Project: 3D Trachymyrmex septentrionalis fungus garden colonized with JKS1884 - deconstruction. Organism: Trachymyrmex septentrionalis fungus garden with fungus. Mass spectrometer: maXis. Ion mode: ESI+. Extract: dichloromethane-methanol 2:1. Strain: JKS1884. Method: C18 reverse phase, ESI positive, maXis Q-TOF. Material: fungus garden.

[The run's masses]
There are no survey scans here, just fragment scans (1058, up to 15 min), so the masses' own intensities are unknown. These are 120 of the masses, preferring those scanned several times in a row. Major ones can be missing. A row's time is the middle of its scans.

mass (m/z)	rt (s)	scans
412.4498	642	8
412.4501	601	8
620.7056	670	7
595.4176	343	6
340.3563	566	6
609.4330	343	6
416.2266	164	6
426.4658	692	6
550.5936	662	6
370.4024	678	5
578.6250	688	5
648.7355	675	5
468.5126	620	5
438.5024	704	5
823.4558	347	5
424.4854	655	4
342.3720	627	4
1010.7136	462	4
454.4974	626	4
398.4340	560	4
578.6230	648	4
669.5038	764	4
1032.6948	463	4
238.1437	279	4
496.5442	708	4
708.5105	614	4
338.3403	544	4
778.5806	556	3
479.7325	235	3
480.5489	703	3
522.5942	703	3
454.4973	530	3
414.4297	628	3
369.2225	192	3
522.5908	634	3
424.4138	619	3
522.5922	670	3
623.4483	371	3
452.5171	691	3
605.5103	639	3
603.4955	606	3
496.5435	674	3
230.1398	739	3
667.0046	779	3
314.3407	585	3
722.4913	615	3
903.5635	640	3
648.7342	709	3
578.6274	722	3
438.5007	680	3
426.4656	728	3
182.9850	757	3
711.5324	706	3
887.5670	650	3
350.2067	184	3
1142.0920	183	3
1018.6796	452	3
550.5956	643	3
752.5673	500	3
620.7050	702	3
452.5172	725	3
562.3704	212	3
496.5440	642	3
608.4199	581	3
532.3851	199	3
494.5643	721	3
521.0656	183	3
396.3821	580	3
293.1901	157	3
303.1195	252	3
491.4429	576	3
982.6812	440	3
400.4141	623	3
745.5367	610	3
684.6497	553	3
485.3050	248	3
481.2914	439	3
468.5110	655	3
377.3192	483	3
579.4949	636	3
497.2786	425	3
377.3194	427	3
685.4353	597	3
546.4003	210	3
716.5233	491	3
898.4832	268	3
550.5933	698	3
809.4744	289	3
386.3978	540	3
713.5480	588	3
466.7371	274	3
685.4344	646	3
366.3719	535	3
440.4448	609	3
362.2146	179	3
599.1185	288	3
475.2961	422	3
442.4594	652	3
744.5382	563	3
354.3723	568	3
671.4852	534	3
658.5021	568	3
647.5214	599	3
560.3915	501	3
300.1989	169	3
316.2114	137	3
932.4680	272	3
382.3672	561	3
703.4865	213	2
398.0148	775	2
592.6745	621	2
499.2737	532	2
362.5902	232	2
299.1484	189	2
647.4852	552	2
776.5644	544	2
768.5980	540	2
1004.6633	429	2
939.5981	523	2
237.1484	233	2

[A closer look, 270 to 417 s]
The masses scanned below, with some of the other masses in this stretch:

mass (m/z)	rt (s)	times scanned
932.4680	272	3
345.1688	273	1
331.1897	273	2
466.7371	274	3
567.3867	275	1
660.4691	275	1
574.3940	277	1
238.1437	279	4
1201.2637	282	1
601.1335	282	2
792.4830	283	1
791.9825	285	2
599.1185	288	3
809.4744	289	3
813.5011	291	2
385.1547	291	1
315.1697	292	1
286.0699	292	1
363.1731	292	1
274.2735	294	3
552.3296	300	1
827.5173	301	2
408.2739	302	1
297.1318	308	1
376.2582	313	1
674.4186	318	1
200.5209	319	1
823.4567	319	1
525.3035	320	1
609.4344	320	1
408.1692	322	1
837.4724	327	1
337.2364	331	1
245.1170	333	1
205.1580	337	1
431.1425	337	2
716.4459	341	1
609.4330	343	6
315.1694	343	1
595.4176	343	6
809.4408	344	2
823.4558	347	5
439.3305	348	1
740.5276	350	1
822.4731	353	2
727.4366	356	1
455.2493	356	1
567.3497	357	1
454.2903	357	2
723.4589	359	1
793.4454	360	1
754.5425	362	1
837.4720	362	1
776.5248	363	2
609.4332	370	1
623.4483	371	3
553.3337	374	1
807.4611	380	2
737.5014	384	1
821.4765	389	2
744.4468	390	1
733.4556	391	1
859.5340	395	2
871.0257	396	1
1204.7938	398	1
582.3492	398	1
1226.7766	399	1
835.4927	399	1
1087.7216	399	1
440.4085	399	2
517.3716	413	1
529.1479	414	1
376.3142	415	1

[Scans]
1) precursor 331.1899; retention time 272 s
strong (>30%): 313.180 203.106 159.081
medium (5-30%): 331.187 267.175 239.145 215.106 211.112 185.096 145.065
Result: Likely 15-Hydroxy-7-oxodehydroabietic acid, CC(C)(O)c1ccc2c(c1)C(=O)CC1C(C)(C(=O)O)CCCC21C or a close isomer (C20H26O4, [M+H]+). Confidence 0.75.
Annotated peaks:
145.065: C10H9O+ (C10H18O3 lost)
159.081: C11H11O+ (C9H16O3 lost)
185.096: C13H13O+ (C7H14O3 lost)
203.106: C13H15O2+ (C7H12O2 lost)
211.112: C15H15O+ (C5H12O3 lost)
215.106: C14H15O2+ (C6H12O2 lost)
239.145: C17H19O+ (C3H8O3 lost)
267.175: C19H23O+ (CH2O2 + H2O lost)
313.180: C20H25O3+ (H2O lost)
331.187: C20H27O4+ (precursor)
Candidates for C20H26O4 [M+H]+, with the chance of each:
15-Hydroxy-7-oxodehydroabietic acid, CC(C)(O)c1ccc2c(c1)C(=O)CC1C(C)(C(=O)O)CCCC21C 0.46
CC(CO)c1ccc2c(c1)C(=O)CC1C(C)(C(=O)O)CCCC21C (in silico) 0.03
something else 0.51

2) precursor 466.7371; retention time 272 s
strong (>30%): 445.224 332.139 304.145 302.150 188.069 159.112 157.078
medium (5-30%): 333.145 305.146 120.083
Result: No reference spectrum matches. No confident formula.

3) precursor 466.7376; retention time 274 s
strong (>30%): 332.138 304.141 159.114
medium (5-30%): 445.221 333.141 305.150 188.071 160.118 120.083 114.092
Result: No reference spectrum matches. No confident formula. Fragments with one fitting formula: 114.092 C6H12NO+.

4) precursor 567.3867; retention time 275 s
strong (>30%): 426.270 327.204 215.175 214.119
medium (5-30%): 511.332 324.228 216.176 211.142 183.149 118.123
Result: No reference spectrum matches. No confident formula. Fragments with one fitting formula: 118.123 C6H16NO+.

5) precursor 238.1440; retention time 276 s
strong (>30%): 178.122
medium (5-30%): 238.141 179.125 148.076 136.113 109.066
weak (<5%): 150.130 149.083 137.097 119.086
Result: C13H20NO3+; most likely C13H19NO3 as [M+H]+. No structure assigned. Confidence 0.86.
Annotated peaks:
109.066: C7H9O+ (C6H11NO2 lost)
136.113: C9H14N+ (C4H6O3 lost)
148.076: C9H10NO+ (C4H10O2 lost)
178.122: C11H16NO+ (C2H4O2 lost)

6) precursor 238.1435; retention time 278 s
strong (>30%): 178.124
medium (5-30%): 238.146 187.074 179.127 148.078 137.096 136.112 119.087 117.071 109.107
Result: Ion formula probably C13H20NO3+.

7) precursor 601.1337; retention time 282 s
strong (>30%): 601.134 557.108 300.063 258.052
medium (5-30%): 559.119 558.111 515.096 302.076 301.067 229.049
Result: Likely CC(=O)Cc1cc(=O)c2c(O)c3c(O)cc(O)c(-c4c(O)cc(O)c5c(O)c6c(=O)cc(CC(C)O)oc6cc45)c3cc2o1 (C32H24O12, [M+H]+). Confidence 0.70.
Annotated peaks:
229.049: C13H9O4+
258.052: C14H10O5+•
300.063: C16H12O6+•
515.096: C28H19O10+ (C4H6O2 lost)
557.108: C30H21O11+ (C2H4O lost)
Candidates for C32H24O12 [M+H]+, with the chance of each:
CC(=O)Cc1cc(=O)c2c(O)c3c(O)cc(O)c(-c4c(O)cc(O)c5c(O)c6c(=O)cc(CC(C)O)oc6cc45)c3cc2o1 0.70
something else 0.30

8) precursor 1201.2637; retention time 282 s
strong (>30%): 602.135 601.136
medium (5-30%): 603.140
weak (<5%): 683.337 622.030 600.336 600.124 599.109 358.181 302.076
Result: Comes out with scan 7, and together they fit one molecule, C32H24O12, as [M+H]+ there and [2M+H]+ here. That would make the ion C64H49O24+.

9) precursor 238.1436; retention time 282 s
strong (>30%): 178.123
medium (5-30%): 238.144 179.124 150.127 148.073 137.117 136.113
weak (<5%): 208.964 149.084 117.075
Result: C13H20NO3+; most likely C13H19NO3 as [M+H]+. No structure assigned. This scan alone may not settle the call. Confidence 0.82.
Annotated peaks:
136.113: C9H14N+ (C4H6O3 lost)
178.123: C11H16NO+ (C2H4O2 lost)
238.144: C13H20NO3+ (precursor)

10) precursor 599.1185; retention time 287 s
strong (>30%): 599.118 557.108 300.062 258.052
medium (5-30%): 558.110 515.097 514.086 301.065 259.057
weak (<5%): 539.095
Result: Ion formula probably C32H23O12+. Confidence 0.82.
Annotated peaks:
258.052: C14H10O5+•
300.062: C16H12O6+•
515.097: C28H19O10+ (C4H4O2 lost)
557.108: C30H21O11+ (C2H2O lost)
599.118: C32H23O12+ (precursor)

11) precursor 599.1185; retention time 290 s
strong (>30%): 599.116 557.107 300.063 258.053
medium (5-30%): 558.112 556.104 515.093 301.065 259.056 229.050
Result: Ion formula probably C32H23O12+. Confidence 0.82.
Annotated peaks:
229.050: C13H9O4+
258.053: C14H10O5+•
300.063: C16H12O6+•
557.107: C30H21O11+ (C2H2O lost)
599.116: C32H23O12+ (precursor)

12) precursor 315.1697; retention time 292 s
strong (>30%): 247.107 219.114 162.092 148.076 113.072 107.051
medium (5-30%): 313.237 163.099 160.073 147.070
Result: C18H23N2O3+; most likely C18H22N2O3 as [M+H]+. No structure assigned. Confidence 0.82.
Annotated peaks:
113.072: C5H9N2O+
148.076: C9H10NO+ (C9H13NO2 lost)
162.092: C10H12NO+ (C8H11NO2 lost)
163.099: C10H13NO+•
219.114: C12H15N2O2+ (C6H8O lost)
247.107: C13H15N2O3+ (C5H8 lost)

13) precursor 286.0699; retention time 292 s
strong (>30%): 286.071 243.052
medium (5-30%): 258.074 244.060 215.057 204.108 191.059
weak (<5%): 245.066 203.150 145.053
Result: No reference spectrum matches. No confident formula. Losses from the precursor: C2H2O to 244.060.

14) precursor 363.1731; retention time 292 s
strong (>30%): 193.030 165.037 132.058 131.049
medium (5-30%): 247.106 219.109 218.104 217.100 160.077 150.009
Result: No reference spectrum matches. No confident formula.

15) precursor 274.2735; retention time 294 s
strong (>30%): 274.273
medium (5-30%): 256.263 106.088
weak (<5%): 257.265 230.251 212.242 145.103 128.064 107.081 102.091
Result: Ion formula C16H36NO2+; adduct and structure open. This scan alone may not settle the call. Confidence 0.97.
Annotated peaks:
102.091: C5H12NO+ (C11H24O lost)
256.263: C16H34NO+ (H2O lost)
274.273: C16H36NO2+ (precursor)
Candidates, with the chance of each:
Palmitic acid, CCCCCCCCCCCCCCCC(=O)O as [M+NH4]+ 0.23
Lauryldiethanolamine, CCCCCCCCCCCCN(CCO)CCO as [M+H]+ 0.07
something else 0.70

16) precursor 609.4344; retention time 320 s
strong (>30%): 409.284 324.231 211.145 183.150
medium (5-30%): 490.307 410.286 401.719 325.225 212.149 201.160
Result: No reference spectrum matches. No confident formula.

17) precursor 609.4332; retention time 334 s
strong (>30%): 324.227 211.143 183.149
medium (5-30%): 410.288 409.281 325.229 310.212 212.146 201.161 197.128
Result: C31H57N6O6+; most likely C31H56N6O6 as [M+H]+. No structure assigned. Confidence 0.81.
Annotated peaks:
183.149: C10H19N2O+
197.128: C10H17N2O2+
310.212: C16H28N3O3+
409.281: C21H37N4O4+
Candidates for C31H56N6O6 [M+H]+, with the chance of each:
CCC(C)C(NC(=O)C1CCCN1)C(=O)NC(CC(C)C)C(=O)NC(C)(C)C(=O)N1CCCC1C(=O)NC(CO)C(C)C 0.13
something else 0.87

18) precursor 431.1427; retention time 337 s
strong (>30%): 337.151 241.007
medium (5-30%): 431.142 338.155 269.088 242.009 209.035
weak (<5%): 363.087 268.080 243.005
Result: Ion formula probably C20H28N2NaO3S2+.

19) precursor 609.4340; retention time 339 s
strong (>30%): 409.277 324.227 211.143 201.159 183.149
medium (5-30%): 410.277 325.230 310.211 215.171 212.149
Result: C31H57N6O6+; most likely C31H56N6O6 as [M+H]+. No structure assigned. Confidence 0.81.
Annotated peaks:
183.149: C10H19N2O+
201.159: C10H21N2O2+
409.277: C16H37N6O6+
410.277: C20H36N5O4+ (C11H21NO2 lost)
Candidates for C31H56N6O6 [M+H]+, with the chance of each:
CCC(C)C(NC(=O)C1CCCN1)C(=O)NC(CC(C)C)C(=O)NC(C)(C)C(=O)N1CCCC1C(=O)NC(CO)C(C)C 0.13
something else 0.87

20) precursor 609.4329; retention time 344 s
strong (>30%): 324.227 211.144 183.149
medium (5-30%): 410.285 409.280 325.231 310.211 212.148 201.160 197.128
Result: C31H57N6O6+; most likely C31H56N6O6 as [M+H]+. No structure assigned. Confidence 0.82.
Annotated peaks:
183.149: C10H19N2O+
197.128: C10H17N2O2+
201.160: C10H21N2O2+
211.144: C11H19N2O2+
Candidates for C31H56N6O6 [M+H]+, with the chance of each:
CCC(C)C(NC(=O)C1CCCN1)C(=O)NC(CC(C)C)C(=O)NC(C)(C)C(=O)N1CCCC1C(=O)NC(CO)C(C)C 0.13
something else 0.87

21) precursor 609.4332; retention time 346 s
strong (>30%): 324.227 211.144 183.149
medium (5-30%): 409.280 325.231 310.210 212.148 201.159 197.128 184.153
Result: C31H57N6O6+; most likely C31H56N6O6 as [M+H]+. No structure assigned. Confidence 0.82.
Annotated peaks:
183.149: C10H19N2O+
197.128: C10H17N2O2+
201.159: C10H21N2O2+
211.144: C11H19N2O2+
409.280: C21H37N4O4+
Candidates for C31H56N6O6 [M+H]+, with the chance of each:
CCC(C)C(NC(=O)C1CCCN1)C(=O)NC(CC(C)C)C(=O)NC(C)(C)C(=O)N1CCCC1C(=O)NC(CO)C(C)C 0.13
something else 0.87

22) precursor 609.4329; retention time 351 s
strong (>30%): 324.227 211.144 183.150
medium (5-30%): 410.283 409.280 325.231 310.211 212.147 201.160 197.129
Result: C31H57N6O6+; most likely C31H56N6O6 as [M+H]+. No structure assigned. Confidence 0.82.
Annotated peaks:
183.150: C10H19N2O+
197.129: C10H17N2O2+
201.160: C10H21N2O2+
211.144: C11H19N2O2+
409.280: C21H37N4O4+
Candidates for C31H56N6O6 [M+H]+, with the chance of each:
CCC(C)C(NC(=O)C1CCCN1)C(=O)NC(CC(C)C)C(=O)NC(C)(C)C(=O)N1CCCC1C(=O)NC(CO)C(C)C 0.13
something else 0.87

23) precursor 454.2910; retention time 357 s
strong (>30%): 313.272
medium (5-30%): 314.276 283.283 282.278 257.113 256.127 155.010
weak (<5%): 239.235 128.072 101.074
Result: lysophosphatidylethanolamine; LPE 16:0; C21H44NO7P; [M+H]+.
Annotated peaks:
155.010: C3H8O5P+

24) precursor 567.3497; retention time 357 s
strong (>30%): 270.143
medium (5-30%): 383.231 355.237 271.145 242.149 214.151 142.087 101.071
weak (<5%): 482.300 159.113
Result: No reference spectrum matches. No confident formula. Fragments with one fitting formula: 142.087 C7H12NO2+, 101.071 C4H9N2O+.

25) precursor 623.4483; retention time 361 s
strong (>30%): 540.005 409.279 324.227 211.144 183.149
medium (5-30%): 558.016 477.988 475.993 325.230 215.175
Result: Tentatively CCC(C)C(NC(=O)C1CCCN1)C(=O)NC(CC(C)C)C(=O)NC(C)(C)C(=O)N1CCCC1C(=O)NC(CO)CC(C)C or a related isomer (C32H58N6O6, [M+H]+). Confidence 0.50.
Annotated peaks:
183.149: C10H19N2O+
211.144: C11H19N2O2+
215.175: C11H23N2O2+
Candidates for C32H58N6O6 [M+H]+, with the chance of each:
CCC(C)C(NC(=O)C1CCCN1)C(=O)NC(CC(C)C)C(=O)NC(C)(C)C(=O)N1CCCC1C(=O)NC(CO)CC(C)C 0.20
something else 0.80

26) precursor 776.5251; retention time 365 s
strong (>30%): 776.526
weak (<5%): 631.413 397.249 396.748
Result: Ion formula probably C38H71N7NaO8+. This ion alone may not settle the call. Confidence 0.88.
Annotated peaks:
631.413: C31H56N6NaO6+ (C7H15NO2 lost)
776.526: C38H71N7NaO8+ (precursor)

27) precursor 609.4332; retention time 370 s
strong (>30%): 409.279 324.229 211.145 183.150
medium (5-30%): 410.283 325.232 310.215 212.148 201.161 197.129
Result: C31H57N6O6+; most likely C31H56N6O6 as [M+H]+. No structure assigned. Confidence 0.82.
Annotated peaks:
183.150: C10H19N2O+
197.129: C10H17N2O2+
201.161: C10H21N2O2+
211.145: C11H19N2O2+
324.229: C17H30N3O3+
409.279: C16H37N6O6+
Candidates for C31H56N6O6 [M+H]+, with the chance of each:
CCC(C)C(NC(=O)C1CCCN1)C(=O)NC(CC(C)C)C(=O)NC(C)(C)C(=O)N1CCCC1C(=O)NC(CO)C(C)C 0.13
something else 0.87

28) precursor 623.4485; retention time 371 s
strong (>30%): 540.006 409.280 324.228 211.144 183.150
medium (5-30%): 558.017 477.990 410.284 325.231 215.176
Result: Tentatively CCC(C)C(NC(=O)C1CCCN1)C(=O)NC(CC(C)C)C(=O)NC(C)(C)C(=O)N1CCCC1C(=O)NC(CO)CC(C)C or a related isomer (C32H58N6O6, [M+H]+). Confidence 0.50.
Annotated peaks:
183.150: C10H19N2O+
211.144: C11H19N2O2+
215.176: C11H23N2O2+
324.228: C17H30N3O3+
409.280: C21H37N4O4+
Candidates for C32H58N6O6 [M+H]+, with the chance of each:
CCC(C)C(NC(=O)C1CCCN1)C(=O)NC(CC(C)C)C(=O)NC(C)(C)C(=O)N1CCCC1C(=O)NC(CO)CC(C)C 0.20
something else 0.80

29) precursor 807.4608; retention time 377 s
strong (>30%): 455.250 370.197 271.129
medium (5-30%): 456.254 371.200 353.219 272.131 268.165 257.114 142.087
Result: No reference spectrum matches. No confident formula. Fragments with one fitting formula: 142.087 C7H12NO2+.

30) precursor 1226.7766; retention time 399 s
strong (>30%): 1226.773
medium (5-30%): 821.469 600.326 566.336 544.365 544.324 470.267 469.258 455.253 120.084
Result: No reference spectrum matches. No confident formula.

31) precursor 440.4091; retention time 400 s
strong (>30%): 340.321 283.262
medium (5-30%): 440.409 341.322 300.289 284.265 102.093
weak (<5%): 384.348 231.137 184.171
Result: C27H54NO3+; most likely C27H53NO3 as [M+H]+. No structure assigned. This scan alone may not settle the call. Confidence 0.91.
Annotated peaks:
300.289: C18H38NO2+ (C9H16O lost)
340.321: C21H42NO2+ (C6H12O lost)
440.409: C27H54NO3+ (precursor)
Candidates for C27H53NO3 [M+H]+, with the chance of each:
CCCCCCCCCCCCCCCC(=O)OCCN1C(C)(C)CC(O)CC1(C)C (in silico) 0.18
something else 0.82

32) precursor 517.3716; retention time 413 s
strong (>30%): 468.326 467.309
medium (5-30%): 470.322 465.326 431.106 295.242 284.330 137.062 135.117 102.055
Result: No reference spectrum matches. No confident formula. Fragments with one fitting formula: 135.117 C10H15+, 102.055 C4H8NO2+.

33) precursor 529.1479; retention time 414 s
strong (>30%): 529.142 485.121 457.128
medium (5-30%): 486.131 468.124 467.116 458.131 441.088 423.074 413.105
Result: Ion formula probably C30H25O9+. This scan alone may not settle the call.

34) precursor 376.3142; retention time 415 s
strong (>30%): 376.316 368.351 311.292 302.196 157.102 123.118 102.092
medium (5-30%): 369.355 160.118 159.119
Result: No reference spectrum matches. No confident formula. Fragments with one fitting formula: 157.102 C12H13+, 123.118 C9H15+, 102.092 C5H12NO+.

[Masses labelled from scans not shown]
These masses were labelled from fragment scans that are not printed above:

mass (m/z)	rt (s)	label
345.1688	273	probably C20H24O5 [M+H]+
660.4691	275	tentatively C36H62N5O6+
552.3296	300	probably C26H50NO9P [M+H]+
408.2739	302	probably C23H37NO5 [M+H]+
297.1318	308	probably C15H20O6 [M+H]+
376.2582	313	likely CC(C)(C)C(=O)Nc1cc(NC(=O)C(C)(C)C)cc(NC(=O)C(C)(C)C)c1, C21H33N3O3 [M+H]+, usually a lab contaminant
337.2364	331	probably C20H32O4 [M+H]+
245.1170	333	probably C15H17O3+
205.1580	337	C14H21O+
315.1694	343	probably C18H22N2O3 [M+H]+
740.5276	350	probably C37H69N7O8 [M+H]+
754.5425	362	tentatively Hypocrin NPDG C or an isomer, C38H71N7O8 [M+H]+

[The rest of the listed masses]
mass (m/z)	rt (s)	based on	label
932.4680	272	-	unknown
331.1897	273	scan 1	likely 15-Hydroxy-7-oxodehydroabietic acid or an isomer, C20H26O4 [M+H]+
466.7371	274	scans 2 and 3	unknown
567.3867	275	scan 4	unknown
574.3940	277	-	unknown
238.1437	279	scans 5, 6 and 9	probably C13H19NO3 [M+H]+
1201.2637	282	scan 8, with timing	probably [2M+H]+ of the molecule that gives 601.1335 (C32H24O12)
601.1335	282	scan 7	likely CC(=O)Cc1cc(=O)c2c(O)c3c(O)cc(O)c(-c4c(O)cc(O)c5c(O)c6c(=O)cc(CC(C)O)oc6cc45)c3cc2o1, C32H24O12 [M+H]+
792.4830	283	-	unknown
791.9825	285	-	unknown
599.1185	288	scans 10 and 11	tentatively C32H23O12+
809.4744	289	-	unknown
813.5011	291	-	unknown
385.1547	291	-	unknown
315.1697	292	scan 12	probably C18H22N2O3 [M+H]+
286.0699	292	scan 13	unknown
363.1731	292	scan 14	unknown
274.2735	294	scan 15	probably C16H36NO2+
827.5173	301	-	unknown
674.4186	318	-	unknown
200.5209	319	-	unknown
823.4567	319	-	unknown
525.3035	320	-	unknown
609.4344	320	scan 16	unknown
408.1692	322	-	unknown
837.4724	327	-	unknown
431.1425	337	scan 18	tentatively C20H28N2NaO3S2+
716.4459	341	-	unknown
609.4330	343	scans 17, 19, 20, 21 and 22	probably C31H56N6O6 [M+H]+
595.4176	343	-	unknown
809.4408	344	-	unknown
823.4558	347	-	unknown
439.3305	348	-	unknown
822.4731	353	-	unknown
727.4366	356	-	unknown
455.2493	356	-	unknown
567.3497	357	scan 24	unknown
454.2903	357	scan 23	LPE 16:0, C21H44NO7P [M+H]+
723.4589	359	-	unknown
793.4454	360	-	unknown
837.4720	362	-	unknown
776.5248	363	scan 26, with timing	probably [M+Na]+ of the molecule that gives 754.5425 (tentatively Hypocrin NPDG C or an isomer)
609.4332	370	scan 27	probably C31H56N6O6 [M+H]+
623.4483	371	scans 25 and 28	tentatively CCC(C)C(NC(=O)C1CCCN1)C(=O)NC(CC(C)C)C(=O)NC(C)(C)C(=O)N1CCCC1C(=O)NC(CO)CC(C)C or an isomer, C32H58N6O6 [M+H]+
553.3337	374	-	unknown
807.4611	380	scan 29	unknown
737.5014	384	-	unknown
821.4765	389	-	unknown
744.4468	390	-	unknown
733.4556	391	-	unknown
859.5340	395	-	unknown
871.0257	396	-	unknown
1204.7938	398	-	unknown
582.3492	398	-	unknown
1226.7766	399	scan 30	unknown
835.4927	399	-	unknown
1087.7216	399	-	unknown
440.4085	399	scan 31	probably C27H53NO3 [M+H]+
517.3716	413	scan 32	unknown
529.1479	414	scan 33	tentatively C30H25O9+
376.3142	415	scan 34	unknown

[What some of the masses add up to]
- At 282 s, 2 masses probably come from one molecule, likely CC(=O)Cc1cc(=O)c2c(O)c3c(O)cc(O)c(-c4c(O)cc(O)c5c(O)c6c(=O)cc(CC(C)O)oc6cc45)c3cc2o1 (C32H24O12): 601.1335 [M+H]+ and 1201.2637 [2M+H]+.
- At 362 s, 2 masses probably come from one molecule, tentatively Hypocrin NPDG C or an isomer (C38H71N7O8): 754.5425 [M+H]+ and 776.5248 [M+Na]+.